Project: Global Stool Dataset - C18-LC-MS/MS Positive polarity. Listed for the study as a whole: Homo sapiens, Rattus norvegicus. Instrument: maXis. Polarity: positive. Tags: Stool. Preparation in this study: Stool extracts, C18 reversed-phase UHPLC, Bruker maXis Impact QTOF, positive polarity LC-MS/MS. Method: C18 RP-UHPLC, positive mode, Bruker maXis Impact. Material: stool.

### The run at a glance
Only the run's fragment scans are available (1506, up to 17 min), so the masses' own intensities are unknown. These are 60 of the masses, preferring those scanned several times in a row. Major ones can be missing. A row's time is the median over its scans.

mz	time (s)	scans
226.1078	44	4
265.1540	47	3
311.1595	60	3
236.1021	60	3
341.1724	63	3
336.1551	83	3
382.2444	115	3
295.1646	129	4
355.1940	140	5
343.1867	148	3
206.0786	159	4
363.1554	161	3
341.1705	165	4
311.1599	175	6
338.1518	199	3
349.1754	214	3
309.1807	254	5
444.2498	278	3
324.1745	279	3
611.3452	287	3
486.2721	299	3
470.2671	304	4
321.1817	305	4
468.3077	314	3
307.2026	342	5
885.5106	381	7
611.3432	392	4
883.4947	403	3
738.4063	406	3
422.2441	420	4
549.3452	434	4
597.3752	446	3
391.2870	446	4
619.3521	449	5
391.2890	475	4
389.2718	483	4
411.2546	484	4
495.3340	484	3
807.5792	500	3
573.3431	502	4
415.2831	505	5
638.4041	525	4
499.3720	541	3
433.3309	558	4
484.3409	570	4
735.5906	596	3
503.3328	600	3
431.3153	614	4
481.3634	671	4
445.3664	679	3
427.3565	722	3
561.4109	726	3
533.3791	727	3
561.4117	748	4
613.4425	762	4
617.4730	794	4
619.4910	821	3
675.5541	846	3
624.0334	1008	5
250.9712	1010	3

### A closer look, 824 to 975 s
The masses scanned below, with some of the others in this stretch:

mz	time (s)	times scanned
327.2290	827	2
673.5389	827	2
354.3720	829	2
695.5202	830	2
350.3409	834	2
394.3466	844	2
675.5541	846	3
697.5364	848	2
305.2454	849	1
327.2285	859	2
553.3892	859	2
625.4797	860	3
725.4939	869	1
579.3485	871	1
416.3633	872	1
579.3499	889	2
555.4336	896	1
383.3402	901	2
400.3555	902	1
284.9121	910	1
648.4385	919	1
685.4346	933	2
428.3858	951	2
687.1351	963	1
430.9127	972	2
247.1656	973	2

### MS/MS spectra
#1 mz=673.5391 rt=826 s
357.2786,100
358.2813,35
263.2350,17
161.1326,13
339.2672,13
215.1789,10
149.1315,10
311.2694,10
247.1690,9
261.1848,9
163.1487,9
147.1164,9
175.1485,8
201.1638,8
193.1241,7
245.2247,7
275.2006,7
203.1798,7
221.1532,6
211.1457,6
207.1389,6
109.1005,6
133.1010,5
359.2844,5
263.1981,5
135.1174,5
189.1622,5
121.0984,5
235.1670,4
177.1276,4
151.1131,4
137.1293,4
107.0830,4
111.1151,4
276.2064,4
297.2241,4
Best ion formula, uncertain: C42H73O6+.
Possible structures for C42H72O6 [M+H]+ (probability):
CCCCCCC(O)CC=CCCCCCCCC(=O)OC1CCC2(C)C(CCC3C2CC(O)C2(C)C(C(C)CCC(=O)O)CCC32)C1 (in silico), p=0.07
CCCCCCC(O)CC=CCCCCCCCC(=O)OC1CCC2(C)C(C1)CC(O)C1C2CCC2(C)C(C(C)CCC(=O)O)CCC12 (in silico), p=0.04
something else, p=0.89
Annotated peaks:
m/z 109.1005 C8H13+
m/z 133.1010 C10H13+
m/z 135.1174 C10H15+
m/z 147.1164 C11H15+
m/z 149.1315 C11H17+
m/z 161.1326 C12H17+
m/z 163.1487 C12H19+
m/z 175.1485 C13H19+
m/z 177.1276 C12H17O+
m/z 189.1622 C14H21+
m/z 201.1638 C15H21+
m/z 203.1798 C15H23+
m/z 207.1389 C13H19O2+
m/z 215.1789 C16H23+
m/z 221.1532 C14H21O2+
m/z 235.1670 C15H23O2+
m/z 245.2247 C18H29+
m/z 247.1690 C16H23O2+
m/z 261.1848 C17H25O2+
m/z 263.1981 C17H27O2+
m/z 263.2350 C18H31O+
m/z 275.2006 C18H27O2+
m/z 339.2672 C24H35O+
m/z 357.2786 C24H37O2+

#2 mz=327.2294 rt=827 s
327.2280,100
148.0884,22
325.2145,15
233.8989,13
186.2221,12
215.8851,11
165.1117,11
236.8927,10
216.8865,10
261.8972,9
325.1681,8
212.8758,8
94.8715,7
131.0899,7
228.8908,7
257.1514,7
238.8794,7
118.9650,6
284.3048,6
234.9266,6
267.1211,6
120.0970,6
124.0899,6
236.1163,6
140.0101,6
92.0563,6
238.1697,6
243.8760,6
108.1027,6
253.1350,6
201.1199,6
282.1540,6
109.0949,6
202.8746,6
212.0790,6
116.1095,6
Best ion formula, uncertain: C20H32NaO2+. This ion alone may not settle the call.

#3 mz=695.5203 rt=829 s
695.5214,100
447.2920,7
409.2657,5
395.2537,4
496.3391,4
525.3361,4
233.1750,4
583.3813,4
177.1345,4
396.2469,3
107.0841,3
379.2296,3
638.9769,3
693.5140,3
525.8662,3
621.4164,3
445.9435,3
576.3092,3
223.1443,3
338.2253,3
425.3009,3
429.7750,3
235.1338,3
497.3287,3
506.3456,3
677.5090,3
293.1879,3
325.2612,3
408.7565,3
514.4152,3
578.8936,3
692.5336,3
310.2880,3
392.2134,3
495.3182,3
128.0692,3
Ion formula C42H72NaO6+; adduct and structure open. This ion alone may not settle the call.

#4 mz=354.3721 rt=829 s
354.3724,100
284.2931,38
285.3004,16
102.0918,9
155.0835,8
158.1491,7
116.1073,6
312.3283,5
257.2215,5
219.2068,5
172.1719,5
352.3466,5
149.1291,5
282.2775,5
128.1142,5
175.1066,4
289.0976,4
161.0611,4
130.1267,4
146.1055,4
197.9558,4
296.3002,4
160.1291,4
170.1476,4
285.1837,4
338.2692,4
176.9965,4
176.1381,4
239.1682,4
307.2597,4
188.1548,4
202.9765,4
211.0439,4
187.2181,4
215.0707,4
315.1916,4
Likely formula C23H47NO ([M+H]+, ion C23H48NO+).

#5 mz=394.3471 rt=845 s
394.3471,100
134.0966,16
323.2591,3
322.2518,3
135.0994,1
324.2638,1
Likely DODPA, CC(C)(C)CC(C)(C)c1ccc(Nc2ccc(C(C)(C)CC(C)(C)C)cc2)cc1 (C28H43N, [M+H]+). Class: Benzene and substituted derivatives.
Possible structures for C28H43N [M+H]+ (probability):
DODPA, CC(C)(C)CC(C)(C)c1ccc(Nc2ccc(C(C)(C)CC(C)(C)C)cc2)cc1, p=0.71
CCCCCC(C)(C)c1ccc(Nc2ccc(C(C)(C)CCCCC)cc2)cc1, p=0.12
CCC(C)(C)C(C)(C)c1ccc(Nc2ccc(C(C)(C)C(C)(C)CC)cc2)cc1, p=0.04
something else, p=0.13
Annotated peaks:
m/z 134.0966 C9H12N+
m/z 322.2518 C23H32N+ from *C(C)(C)c1ccc(Nc2ccc(C(C)(C)CC(C)(C)C)cc2)cc1
m/z 394.3471 C28H44N+ (precursor)

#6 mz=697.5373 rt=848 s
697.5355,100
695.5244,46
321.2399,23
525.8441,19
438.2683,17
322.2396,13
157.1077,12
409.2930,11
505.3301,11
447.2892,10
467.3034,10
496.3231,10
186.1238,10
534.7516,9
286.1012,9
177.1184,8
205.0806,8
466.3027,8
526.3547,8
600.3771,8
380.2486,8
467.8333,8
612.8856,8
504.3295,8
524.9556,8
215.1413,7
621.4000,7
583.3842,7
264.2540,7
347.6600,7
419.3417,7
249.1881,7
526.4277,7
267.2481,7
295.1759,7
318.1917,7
Best ion formula, uncertain: C42H74NaO6+. This ion alone may not settle the call.

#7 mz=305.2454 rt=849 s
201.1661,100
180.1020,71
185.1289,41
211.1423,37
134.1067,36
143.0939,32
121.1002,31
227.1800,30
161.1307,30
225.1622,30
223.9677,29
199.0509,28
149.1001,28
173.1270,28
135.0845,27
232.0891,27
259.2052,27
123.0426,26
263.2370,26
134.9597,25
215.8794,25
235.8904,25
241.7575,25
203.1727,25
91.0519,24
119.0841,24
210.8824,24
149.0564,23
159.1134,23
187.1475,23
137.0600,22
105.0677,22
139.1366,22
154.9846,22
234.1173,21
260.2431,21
Neutral losses: C2H6O to 259.2052.

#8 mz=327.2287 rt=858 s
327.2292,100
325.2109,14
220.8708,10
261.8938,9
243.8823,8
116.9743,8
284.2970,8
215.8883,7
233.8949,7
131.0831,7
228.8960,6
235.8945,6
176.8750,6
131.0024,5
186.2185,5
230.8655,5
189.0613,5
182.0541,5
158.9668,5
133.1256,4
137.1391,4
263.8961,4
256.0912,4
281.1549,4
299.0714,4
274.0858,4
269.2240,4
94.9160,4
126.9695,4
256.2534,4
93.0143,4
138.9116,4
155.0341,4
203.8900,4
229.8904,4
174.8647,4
Best ion formula, uncertain: C22H31O2+. A better scan would help confirm this.

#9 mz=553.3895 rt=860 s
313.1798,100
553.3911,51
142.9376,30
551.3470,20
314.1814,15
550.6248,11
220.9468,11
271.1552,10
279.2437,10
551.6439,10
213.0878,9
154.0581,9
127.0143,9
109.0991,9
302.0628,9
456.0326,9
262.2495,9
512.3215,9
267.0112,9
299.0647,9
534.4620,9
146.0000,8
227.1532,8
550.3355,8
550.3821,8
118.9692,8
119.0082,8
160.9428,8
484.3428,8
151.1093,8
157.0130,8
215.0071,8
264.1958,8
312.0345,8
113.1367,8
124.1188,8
Best ion formula, uncertain: C30H58NaO5S+. A better scan would help confirm this.
Possible structures for C30H58O5S [M+Na]+ (probability):
Didodecyl 3,3'-sulphinylbispropionate, CCCCCCCCCCCCOC(=O)CC[S+]([O-])CCC(=O)OCCCCCCCCCCCC, p=0.24
something else, p=0.76
Annotated peaks:
m/z 151.1093 C8H16NaO+
m/z 271.1552 C14H23O5+
m/z 553.3911 C30H58NaO5S+ (precursor)

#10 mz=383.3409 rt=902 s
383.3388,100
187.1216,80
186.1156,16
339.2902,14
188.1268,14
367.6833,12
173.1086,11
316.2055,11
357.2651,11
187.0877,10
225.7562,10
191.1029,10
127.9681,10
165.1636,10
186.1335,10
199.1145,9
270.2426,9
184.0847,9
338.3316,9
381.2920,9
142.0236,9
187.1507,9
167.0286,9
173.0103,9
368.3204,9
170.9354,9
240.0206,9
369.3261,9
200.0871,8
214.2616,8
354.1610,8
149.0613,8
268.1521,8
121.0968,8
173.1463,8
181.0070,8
Best ion formula, uncertain: C26H43N2+.

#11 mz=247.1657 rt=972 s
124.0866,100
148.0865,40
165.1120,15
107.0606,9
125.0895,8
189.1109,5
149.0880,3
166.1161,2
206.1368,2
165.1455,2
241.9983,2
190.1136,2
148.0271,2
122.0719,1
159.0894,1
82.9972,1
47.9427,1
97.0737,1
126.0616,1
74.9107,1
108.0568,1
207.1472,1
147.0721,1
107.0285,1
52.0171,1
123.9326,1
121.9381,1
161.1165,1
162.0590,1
Best ion formula, uncertain: C12H19N6+.
Annotated peaks:
m/z 107.0606 C6H7N2+
m/z 124.0866 C6H10N3+
m/z 148.0865 C8H10N3+ (loss of C4H9N3)
m/z 165.1120 C8H13N4+ (loss of C4H6N2)

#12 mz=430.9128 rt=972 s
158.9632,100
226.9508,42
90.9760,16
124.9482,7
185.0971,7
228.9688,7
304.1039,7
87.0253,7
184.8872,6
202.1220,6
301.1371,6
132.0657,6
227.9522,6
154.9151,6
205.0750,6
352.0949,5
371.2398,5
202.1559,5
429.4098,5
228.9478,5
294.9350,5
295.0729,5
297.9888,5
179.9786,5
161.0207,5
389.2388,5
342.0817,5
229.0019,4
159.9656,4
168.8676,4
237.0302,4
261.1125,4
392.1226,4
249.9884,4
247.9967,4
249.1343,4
Likely salt cluster ion. A better scan would help confirm this.

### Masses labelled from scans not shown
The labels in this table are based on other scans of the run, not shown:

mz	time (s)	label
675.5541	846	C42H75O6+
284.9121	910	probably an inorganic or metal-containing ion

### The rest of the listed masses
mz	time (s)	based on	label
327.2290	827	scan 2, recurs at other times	tentatively C20H32NaO2+ (perhaps background, or a peak's tail)
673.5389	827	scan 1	tentatively C42H73O6+
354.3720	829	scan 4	probably C23H47NO [M+H]+
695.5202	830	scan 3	probably C42H72NaO6+
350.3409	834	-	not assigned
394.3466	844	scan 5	likely DODPA, C28H43N [M+H]+, usually a lab contaminant
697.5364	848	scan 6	tentatively C42H74NaO6+
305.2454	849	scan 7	not assigned
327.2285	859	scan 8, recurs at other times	tentatively C22H31O2+ (perhaps background, or a peak's tail)
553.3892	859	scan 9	tentatively C30H58NaO5S+
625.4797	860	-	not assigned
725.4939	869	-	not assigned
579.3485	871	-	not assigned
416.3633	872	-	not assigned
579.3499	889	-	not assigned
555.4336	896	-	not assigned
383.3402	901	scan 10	tentatively C26H43N2+
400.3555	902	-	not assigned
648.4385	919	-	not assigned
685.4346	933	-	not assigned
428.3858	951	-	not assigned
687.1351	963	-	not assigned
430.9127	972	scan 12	probably a salt cluster ion
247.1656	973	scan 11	tentatively C12H19N6+